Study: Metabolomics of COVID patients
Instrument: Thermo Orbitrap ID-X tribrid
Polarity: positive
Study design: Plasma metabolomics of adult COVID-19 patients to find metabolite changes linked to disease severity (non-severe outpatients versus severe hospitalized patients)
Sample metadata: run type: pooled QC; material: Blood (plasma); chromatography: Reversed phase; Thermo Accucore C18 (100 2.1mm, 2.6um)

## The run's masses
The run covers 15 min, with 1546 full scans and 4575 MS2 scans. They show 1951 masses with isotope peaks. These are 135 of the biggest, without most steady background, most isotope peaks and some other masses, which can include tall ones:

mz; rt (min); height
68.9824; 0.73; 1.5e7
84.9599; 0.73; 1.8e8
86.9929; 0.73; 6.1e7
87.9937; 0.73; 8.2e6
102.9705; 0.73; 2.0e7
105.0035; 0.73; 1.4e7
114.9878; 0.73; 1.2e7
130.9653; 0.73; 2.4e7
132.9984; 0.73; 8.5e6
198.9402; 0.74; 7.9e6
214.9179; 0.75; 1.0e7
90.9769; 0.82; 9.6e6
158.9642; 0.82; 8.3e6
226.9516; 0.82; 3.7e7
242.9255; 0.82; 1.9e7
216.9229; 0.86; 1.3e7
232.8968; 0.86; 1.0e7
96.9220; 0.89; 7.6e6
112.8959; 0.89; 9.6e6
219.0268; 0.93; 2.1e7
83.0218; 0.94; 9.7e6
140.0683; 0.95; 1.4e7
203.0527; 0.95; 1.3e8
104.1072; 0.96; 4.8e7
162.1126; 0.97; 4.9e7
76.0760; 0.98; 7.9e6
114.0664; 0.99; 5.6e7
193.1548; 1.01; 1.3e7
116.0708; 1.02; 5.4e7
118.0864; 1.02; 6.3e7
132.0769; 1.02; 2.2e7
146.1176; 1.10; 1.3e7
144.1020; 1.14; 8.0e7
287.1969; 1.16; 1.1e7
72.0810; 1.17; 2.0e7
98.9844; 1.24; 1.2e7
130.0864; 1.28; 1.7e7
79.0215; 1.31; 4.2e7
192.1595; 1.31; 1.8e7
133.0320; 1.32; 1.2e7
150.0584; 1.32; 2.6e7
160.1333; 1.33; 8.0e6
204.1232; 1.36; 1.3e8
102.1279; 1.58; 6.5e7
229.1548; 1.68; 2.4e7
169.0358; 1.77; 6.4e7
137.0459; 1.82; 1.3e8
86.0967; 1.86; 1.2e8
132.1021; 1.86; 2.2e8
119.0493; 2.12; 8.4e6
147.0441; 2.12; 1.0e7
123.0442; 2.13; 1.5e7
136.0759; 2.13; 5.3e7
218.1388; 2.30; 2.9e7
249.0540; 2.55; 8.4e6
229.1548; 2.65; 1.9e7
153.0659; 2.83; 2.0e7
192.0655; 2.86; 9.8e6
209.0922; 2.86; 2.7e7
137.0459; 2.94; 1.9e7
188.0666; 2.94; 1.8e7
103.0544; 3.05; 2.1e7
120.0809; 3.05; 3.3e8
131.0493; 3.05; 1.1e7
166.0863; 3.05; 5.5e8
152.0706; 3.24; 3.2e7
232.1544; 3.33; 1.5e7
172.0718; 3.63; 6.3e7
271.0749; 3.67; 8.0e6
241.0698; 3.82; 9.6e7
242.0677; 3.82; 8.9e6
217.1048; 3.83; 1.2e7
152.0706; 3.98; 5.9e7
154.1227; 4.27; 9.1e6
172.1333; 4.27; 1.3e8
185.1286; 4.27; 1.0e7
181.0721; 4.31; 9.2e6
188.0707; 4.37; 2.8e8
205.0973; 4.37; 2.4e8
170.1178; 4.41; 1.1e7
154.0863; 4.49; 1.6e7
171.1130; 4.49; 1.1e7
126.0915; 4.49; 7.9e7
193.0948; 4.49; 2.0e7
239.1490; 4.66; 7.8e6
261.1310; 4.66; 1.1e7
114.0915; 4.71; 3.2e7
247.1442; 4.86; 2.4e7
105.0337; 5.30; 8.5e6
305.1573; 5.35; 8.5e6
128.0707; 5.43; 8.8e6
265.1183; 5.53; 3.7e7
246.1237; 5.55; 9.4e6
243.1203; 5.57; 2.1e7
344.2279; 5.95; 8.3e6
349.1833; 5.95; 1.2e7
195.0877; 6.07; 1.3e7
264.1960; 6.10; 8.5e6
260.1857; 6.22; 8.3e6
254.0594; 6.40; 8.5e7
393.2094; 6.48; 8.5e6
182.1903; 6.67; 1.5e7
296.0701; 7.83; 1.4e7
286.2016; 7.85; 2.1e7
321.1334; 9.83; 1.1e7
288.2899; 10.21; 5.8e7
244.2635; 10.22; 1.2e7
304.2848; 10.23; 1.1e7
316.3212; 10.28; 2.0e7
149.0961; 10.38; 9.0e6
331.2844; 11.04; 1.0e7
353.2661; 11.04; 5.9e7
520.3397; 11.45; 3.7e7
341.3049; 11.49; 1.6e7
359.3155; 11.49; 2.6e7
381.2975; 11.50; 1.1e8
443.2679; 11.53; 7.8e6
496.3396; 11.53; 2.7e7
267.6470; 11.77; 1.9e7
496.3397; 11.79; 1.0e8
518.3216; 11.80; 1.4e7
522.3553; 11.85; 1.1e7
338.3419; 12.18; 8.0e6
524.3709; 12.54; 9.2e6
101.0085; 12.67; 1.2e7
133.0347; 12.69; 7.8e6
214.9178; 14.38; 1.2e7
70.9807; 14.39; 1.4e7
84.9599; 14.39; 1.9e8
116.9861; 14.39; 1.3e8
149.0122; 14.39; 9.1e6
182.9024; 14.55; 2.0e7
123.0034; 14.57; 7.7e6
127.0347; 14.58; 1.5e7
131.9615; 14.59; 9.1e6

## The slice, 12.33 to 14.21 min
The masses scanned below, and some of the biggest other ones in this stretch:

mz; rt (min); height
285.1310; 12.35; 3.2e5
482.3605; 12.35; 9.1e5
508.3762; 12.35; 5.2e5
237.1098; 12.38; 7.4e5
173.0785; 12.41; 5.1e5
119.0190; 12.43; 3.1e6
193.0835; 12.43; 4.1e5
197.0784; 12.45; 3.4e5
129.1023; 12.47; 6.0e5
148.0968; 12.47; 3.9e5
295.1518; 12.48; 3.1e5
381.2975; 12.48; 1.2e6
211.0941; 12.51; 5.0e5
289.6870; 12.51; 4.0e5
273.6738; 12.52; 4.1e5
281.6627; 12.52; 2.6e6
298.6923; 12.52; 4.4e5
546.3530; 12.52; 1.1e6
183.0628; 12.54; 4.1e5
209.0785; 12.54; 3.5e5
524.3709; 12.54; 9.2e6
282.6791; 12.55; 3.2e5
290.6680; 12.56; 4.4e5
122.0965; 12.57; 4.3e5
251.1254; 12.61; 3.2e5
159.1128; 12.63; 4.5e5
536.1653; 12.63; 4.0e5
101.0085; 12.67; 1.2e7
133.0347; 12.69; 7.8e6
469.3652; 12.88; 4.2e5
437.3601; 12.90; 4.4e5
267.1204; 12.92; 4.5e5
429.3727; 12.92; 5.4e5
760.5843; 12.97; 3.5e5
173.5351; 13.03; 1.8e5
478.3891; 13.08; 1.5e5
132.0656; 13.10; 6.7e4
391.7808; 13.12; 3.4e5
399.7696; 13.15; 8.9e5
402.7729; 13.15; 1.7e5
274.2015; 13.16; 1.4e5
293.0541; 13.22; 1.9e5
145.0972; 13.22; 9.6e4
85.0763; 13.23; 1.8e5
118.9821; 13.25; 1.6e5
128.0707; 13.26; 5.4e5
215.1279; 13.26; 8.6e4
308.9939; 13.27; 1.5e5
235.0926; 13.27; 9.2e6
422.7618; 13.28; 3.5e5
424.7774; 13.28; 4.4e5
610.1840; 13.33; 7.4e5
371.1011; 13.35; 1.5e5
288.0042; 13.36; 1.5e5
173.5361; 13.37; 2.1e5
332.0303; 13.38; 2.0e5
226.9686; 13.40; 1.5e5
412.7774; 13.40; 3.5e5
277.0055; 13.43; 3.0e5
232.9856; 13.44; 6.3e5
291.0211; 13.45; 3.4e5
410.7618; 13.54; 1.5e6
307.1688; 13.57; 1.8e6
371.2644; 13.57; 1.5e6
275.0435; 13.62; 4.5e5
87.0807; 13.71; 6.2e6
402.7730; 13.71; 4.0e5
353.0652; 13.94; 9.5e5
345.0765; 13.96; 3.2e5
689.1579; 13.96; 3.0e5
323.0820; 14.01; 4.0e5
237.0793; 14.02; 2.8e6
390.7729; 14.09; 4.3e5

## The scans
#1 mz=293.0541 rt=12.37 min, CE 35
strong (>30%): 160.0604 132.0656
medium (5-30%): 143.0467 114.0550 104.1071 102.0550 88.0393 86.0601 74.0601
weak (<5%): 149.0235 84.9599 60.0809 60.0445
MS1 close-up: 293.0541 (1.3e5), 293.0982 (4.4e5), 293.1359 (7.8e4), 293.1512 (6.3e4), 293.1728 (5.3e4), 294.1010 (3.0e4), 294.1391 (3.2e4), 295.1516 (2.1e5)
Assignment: By mass alone: 160.0604 C6H10NO4+, 132.0656 C5H10NO3+, 114.0550 C5H8NO2+, 102.0550 C4H8NO2+, 88.0393 C3H6NO2+, 86.0601 C4H8NO+, 74.0601 C3H8NO+. Ranked ion formulas (unconfirmed): C9H14N2O7P+ 0.11. The spectrum may be mixed.

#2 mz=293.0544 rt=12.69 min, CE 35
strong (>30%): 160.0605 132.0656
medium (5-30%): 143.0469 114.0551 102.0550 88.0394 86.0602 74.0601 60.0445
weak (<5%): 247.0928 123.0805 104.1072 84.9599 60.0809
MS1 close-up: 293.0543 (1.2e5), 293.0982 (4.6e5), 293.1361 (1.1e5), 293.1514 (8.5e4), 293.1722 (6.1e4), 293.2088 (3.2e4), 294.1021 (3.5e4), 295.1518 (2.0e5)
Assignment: By mass alone: 160.0605 C6H10NO4+, 132.0656 C5H10NO3+, 114.0551 C5H8NO2+, 102.0550 C4H8NO2+, 88.0394 C3H6NO2+, 86.0602 C4H8NO+, 74.0601 C3H8NO+, 60.0445 C2H6NO+. The spectrum may be mixed.

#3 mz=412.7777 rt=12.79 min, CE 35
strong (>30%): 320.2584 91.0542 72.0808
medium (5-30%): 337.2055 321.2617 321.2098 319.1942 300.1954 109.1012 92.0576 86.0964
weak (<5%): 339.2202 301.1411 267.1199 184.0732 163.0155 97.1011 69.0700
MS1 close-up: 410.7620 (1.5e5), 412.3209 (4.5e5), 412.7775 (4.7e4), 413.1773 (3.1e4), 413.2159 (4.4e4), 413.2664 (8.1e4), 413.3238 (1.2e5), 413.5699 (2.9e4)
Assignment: By mass alone: 109.1012 C8H13+, 91.0542 C7H7+, 86.0964 C5H12N+, 72.0808 C4H10N+. The spectrum may be mixed.

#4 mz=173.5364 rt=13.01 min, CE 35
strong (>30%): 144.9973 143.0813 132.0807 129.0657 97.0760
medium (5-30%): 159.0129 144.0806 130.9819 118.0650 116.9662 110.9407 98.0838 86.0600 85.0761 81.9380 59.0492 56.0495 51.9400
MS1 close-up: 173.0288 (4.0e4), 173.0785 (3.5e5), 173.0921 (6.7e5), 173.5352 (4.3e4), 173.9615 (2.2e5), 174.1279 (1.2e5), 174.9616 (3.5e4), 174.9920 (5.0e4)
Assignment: No annotation. The spectrum may be mixed.

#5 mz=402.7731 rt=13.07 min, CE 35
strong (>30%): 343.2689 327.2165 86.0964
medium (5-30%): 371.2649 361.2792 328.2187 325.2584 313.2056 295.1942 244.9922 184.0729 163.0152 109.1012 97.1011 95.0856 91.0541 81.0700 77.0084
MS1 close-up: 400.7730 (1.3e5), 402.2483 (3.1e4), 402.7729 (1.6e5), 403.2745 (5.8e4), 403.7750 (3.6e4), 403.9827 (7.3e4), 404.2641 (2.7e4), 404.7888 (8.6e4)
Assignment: By mass alone: 109.1012 C8H13+, 97.1011 C7H13+, 95.0856 C7H11+, 91.0541 C7H7+, 86.0964 C5H12N+, 81.0700 C6H9+.

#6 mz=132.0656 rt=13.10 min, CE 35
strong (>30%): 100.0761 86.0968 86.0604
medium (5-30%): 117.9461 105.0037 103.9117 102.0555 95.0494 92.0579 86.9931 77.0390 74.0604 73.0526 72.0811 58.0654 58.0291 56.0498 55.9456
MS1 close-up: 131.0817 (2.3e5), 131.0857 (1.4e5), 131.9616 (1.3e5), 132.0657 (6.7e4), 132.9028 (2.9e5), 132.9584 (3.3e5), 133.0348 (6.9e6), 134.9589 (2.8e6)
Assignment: C5H10NO3+; most likely C5H9NO3 as [M+H]+. No structure assigned. The spectrum may be mixed.

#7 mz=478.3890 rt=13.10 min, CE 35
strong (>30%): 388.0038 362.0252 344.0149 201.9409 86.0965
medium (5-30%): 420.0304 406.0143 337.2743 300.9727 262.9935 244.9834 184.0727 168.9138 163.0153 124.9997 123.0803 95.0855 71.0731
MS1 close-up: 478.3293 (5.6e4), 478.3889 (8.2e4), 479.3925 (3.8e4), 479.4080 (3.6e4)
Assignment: By mass alone: 123.0803 C8H11O+, 95.0855 C7H11+, 86.0965 C5H12N+.

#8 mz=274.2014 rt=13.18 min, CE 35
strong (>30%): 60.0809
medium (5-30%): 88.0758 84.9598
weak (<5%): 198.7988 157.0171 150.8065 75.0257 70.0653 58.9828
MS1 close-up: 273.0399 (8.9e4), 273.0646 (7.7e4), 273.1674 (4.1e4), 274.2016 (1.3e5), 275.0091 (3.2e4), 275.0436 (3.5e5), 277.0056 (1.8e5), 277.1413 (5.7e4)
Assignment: Best ion formula, uncertain: C14H28NO4+.
Annotated peaks:
  m/z 60.0809 C3H10N+
  m/z 70.0653 C4H8N+
  m/z 88.0758 C4H10NO+

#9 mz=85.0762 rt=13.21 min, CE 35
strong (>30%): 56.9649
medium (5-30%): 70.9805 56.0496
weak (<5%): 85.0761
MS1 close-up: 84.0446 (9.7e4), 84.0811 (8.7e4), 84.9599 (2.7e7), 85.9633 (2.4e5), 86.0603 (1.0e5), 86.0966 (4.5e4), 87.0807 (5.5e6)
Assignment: The ion is C4H9N2+. Possibly formed in the source. Much of the strong signal is not assigned to this ion. The spectrum may be mixed.

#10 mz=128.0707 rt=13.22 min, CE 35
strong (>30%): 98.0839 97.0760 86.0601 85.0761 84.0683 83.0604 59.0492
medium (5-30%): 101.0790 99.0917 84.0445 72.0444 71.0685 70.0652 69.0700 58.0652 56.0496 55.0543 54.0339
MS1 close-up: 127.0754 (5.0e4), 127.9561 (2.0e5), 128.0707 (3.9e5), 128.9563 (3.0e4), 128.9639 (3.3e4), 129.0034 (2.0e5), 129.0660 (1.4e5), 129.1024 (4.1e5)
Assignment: C6H10NO2+; most likely C6H9NO2 as [M+H]+. No structure assigned.
Annotated peaks:
  m/z 54.0339 C3H4N+ (C3H6O2 lost)
  m/z 55.0543 C4H7+ (C2H3NO2 lost)
  m/z 56.0496 C3H6N+ (C3H4O2 lost)
  m/z 58.0652 C3H8N+ (C3H2O2 lost)
  m/z 59.0492 C3H7O+ (C3H3NO lost)
  m/z 69.0700 C5H9+ (CHNO2 lost)
  m/z 70.0652 C4H8N+ (C2H2O2 lost)
  m/z 72.0444 C3H6NO+ (C3H4O lost)
  m/z 84.0445 C4H6NO+ (C2H4O lost)
  m/z 86.0601 C4H8NO+ (C2H2O lost)

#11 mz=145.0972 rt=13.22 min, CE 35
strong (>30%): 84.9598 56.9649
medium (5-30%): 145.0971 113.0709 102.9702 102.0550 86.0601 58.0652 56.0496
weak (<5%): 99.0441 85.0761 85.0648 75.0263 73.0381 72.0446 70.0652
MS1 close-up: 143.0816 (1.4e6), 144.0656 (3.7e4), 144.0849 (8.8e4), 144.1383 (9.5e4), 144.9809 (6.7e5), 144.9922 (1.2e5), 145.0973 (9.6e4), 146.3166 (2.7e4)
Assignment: C6H13N2O2+; most likely C6H12N2O2 as [M+H]+. No structure assigned. Much of the strong signal is not assigned to this ion. The spectrum may be mixed.

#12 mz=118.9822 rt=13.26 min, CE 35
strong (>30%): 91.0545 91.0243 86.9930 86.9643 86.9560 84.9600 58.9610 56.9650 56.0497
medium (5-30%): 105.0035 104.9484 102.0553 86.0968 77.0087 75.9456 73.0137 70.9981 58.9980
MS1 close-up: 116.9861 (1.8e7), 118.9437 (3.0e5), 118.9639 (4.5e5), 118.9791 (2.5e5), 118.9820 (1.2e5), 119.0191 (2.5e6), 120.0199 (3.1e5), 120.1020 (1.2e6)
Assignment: Losses from the precursor: CH4O to 86.9560, C2H4O2 to 58.9610. The spectrum may be mixed.

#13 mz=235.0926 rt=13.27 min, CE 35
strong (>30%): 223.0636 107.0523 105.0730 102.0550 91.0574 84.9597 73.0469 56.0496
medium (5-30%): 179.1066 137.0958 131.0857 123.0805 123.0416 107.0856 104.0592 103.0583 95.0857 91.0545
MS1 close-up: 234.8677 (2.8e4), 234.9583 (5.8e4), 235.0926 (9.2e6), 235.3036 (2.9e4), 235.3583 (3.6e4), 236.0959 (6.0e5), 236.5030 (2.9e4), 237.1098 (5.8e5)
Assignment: Best ion formula, uncertain: C8H15N2O6+. Much of the strong signal is not assigned to this ion.

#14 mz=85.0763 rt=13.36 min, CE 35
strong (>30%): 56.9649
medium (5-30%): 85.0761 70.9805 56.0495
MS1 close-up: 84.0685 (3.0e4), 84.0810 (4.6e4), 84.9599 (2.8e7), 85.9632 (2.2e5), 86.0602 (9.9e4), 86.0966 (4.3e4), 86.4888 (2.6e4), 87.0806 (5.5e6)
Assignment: The ion is C4H9N2+. Possibly formed in the source. Much of the strong signal is not assigned to this ion. The spectrum may be mixed.

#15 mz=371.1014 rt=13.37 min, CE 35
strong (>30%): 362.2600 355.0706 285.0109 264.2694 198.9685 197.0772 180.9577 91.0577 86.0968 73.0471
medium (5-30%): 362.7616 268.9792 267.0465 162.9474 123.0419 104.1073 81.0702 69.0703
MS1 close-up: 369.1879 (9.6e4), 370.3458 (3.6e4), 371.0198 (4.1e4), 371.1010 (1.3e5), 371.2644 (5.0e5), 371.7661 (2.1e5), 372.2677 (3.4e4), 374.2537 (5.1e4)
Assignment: By mass alone: 104.1073 C5H14NO+, 86.0968 C5H12N+, 81.0702 C6H9+, 69.0703 C5H9+. The spectrum may be mixed.

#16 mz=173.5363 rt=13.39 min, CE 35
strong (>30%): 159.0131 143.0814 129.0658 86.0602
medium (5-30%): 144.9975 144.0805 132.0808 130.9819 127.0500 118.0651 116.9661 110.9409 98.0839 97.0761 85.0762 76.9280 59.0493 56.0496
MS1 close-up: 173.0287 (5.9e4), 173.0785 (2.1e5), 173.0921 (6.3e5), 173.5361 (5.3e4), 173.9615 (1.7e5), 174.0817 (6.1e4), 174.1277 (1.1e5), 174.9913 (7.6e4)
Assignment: Unknown. The spectrum may be mixed.

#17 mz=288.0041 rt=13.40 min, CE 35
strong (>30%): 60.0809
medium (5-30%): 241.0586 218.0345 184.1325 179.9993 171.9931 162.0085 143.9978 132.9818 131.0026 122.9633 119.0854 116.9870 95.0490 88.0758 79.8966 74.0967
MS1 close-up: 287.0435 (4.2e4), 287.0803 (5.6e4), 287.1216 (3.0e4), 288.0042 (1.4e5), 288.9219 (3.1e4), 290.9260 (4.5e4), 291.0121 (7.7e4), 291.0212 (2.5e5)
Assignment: By mass alone: 74.0967 C4H12N+, 60.0809 C3H10N+.

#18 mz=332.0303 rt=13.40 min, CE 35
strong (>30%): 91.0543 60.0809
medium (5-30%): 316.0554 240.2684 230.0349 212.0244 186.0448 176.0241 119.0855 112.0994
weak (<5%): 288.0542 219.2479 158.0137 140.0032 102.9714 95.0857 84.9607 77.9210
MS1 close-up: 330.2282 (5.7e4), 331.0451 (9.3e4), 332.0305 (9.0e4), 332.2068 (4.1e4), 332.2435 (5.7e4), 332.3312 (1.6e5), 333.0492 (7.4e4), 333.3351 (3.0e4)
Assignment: By mass alone: 119.0855 C9H11+, 91.0543 C7H7+, 60.0809 C3H10N+. The spectrum may be mixed.

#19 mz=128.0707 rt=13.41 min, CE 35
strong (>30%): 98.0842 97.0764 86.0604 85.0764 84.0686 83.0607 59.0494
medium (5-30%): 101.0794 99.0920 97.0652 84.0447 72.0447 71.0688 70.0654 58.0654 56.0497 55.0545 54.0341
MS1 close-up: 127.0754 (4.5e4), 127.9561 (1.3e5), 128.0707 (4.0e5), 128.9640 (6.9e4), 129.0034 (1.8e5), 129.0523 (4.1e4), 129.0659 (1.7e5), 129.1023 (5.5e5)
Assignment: C6H10NO2+; most likely C6H9NO2 as [M+H]+. No structure assigned.
Annotated peaks:
  m/z 54.0341 C3H4N+ (C3H6O2 lost)
  m/z 55.0545 C4H7+ (C2H3NO2 lost)
  m/z 56.0497 C3H6N+ (C3H4O2 lost)
  m/z 58.0654 C3H8N+ (C3H2O2 lost)
  m/z 59.0494 C3H7O+ (C3H3NO lost)
  m/z 70.0654 C4H8N+ (C2H2O2 lost)
  m/z 72.0447 C3H6NO+ (C3H4O lost)
  m/z 84.0447 C4H6NO+ (C2H4O lost)
  m/z 86.0604 C4H8NO+ (C2H2O lost)

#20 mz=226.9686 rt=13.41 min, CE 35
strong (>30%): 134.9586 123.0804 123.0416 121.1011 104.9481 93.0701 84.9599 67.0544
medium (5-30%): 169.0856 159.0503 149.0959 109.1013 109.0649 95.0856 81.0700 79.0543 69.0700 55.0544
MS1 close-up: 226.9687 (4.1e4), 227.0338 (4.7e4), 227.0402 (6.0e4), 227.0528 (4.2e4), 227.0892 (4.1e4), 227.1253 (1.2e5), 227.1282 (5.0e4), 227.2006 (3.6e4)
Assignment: Unassigned. The spectrum may be mixed.

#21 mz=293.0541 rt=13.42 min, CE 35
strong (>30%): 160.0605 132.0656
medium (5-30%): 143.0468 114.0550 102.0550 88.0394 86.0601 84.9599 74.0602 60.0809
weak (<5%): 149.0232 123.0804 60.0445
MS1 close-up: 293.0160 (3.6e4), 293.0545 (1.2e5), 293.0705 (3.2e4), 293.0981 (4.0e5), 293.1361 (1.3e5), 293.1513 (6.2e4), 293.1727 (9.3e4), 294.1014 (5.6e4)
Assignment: By mass alone: 160.0605 C6H10NO4+, 132.0656 C5H10NO3+, 114.0550 C5H8NO2+, 102.0550 C4H8NO2+, 88.0394 C3H6NO2+, 86.0601 C4H8NO+, 74.0602 C3H8NO+, 60.0809 C3H10N+. The spectrum may be mixed.

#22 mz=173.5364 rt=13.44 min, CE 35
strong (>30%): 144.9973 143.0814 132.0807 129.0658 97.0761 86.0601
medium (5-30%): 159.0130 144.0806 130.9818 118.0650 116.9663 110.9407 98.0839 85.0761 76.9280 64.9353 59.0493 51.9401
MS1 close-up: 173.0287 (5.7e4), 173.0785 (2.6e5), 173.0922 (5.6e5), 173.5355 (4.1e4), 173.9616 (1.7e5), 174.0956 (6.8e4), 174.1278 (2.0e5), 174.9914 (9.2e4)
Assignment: Unassigned. The spectrum may be mixed.

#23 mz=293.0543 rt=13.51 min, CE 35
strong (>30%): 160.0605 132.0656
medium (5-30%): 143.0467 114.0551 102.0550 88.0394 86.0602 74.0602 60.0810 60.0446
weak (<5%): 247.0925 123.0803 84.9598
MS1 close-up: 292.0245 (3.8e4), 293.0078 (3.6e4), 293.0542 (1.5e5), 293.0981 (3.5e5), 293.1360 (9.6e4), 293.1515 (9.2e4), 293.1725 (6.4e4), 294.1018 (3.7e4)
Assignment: By mass alone: 160.0605 C6H10NO4+, 132.0656 C5H10NO3+, 114.0551 C5H8NO2+, 102.0550 C4H8NO2+, 88.0394 C3H6NO2+, 86.0602 C4H8NO+, 74.0602 C3H8NO+, 60.0810 C3H10N+, 60.0446 C2H6NO+. The spectrum may be mixed.

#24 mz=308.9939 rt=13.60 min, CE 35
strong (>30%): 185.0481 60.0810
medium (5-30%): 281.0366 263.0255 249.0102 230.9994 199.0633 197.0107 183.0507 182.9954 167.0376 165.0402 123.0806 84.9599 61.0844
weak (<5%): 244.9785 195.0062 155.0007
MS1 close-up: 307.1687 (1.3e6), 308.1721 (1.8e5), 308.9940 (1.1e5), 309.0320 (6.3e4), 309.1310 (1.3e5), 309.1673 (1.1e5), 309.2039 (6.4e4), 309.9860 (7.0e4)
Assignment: By mass alone: 60.0810 C3H10N+. The spectrum may be mixed.

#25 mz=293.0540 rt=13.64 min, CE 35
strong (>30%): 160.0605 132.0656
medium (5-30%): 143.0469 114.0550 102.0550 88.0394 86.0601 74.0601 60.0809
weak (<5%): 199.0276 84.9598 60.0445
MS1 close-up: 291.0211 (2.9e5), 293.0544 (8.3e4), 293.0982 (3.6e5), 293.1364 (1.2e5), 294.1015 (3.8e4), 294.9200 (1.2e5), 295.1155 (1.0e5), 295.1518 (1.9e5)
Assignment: By mass alone: 160.0605 C6H10NO4+, 132.0656 C5H10NO3+, 114.0550 C5H8NO2+, 102.0550 C4H8NO2+, 88.0394 C3H6NO2+, 86.0601 C4H8NO+, 74.0601 C3H8NO+, 60.0809 C3H10N+. The spectrum may be mixed.

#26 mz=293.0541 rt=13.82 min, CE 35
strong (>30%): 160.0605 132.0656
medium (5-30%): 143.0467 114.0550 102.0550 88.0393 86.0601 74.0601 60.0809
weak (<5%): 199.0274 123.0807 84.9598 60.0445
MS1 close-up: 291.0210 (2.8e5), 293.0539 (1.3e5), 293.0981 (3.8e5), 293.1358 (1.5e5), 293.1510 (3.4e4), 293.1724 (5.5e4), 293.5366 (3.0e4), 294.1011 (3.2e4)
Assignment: By mass alone: 160.0605 C6H10NO4+, 132.0656 C5H10NO3+, 114.0550 C5H8NO2+, 102.0550 C4H8NO2+, 88.0393 C3H6NO2+, 86.0601 C4H8NO+, 74.0601 C3H8NO+, 60.0809 C3H10N+. Ranked ion formulas (unconfirmed): C9H14N2O7P+ 0.20. The spectrum may be mixed.

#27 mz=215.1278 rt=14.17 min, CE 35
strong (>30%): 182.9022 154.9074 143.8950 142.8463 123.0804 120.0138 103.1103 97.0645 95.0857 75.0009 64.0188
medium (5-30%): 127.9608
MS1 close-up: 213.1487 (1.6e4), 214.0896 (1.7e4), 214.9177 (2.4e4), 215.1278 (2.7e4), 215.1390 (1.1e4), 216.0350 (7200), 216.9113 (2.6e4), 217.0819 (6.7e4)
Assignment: Best ion formula, uncertain: C11H19O4+. The call may need more than this one scan. Much of the strong signal is not assigned to this ion. The spectrum may be mixed.

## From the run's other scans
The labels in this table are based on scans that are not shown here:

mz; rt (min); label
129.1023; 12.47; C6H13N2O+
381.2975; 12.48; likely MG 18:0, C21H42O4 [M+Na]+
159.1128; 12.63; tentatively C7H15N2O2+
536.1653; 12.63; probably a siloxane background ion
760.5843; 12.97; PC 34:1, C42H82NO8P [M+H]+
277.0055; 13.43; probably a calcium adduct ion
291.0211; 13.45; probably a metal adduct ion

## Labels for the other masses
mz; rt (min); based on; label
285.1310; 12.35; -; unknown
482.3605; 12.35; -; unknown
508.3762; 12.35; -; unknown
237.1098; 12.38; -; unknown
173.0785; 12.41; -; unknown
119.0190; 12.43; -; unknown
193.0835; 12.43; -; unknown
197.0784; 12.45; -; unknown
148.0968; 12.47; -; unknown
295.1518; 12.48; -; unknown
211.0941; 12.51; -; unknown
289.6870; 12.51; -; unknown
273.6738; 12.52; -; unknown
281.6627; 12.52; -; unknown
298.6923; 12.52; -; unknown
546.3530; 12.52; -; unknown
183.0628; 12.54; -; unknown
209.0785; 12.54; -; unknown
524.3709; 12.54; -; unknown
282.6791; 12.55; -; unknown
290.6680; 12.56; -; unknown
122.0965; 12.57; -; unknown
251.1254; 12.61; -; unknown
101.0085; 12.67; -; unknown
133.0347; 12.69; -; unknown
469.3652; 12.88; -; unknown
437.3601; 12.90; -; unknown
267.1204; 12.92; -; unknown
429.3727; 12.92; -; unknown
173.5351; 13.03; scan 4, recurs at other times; unknown (perhaps background, or a peak's tail)
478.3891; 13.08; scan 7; unknown
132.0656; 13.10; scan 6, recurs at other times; probably C5H9NO3 [M+H]+ (the spectrum may be mixed) (perhaps background, or a peak's tail)
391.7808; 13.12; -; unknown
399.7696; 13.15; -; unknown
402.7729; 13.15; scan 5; unknown
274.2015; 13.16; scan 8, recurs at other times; tentatively C14H28NO4+ (perhaps background, or a peak's tail)
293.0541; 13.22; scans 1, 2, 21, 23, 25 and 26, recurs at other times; unknown (perhaps background, or a peak's tail)
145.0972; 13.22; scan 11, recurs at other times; probably C6H12N2O2 [M+H]+ (the spectrum may be mixed) (perhaps background, or a peak's tail)
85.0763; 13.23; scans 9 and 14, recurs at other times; probably C4H9N2+ (the spectrum may be mixed) (perhaps background, or a peak's tail)
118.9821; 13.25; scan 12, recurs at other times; unknown (perhaps background, or a peak's tail)
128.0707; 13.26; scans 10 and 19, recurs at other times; probably C6H9NO2 [M+H]+ (perhaps background, or a peak's tail)
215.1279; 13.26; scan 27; tentatively C11H19O4+ (the spectrum may be mixed)
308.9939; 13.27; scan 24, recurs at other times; unknown (perhaps background, or a peak's tail)
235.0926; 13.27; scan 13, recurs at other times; tentatively C8H15N2O6+ (the spectrum may be mixed) (perhaps background, or a peak's tail)
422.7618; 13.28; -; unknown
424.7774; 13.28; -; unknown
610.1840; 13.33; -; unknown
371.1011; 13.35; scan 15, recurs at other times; unknown (perhaps background, or a peak's tail)
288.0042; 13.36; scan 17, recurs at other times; unknown (perhaps background, or a peak's tail)
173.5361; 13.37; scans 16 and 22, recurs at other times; unknown (perhaps background, or a peak's tail)
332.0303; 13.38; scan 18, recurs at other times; unknown (perhaps background, or a peak's tail)
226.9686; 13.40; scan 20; unknown
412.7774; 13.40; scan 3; unknown
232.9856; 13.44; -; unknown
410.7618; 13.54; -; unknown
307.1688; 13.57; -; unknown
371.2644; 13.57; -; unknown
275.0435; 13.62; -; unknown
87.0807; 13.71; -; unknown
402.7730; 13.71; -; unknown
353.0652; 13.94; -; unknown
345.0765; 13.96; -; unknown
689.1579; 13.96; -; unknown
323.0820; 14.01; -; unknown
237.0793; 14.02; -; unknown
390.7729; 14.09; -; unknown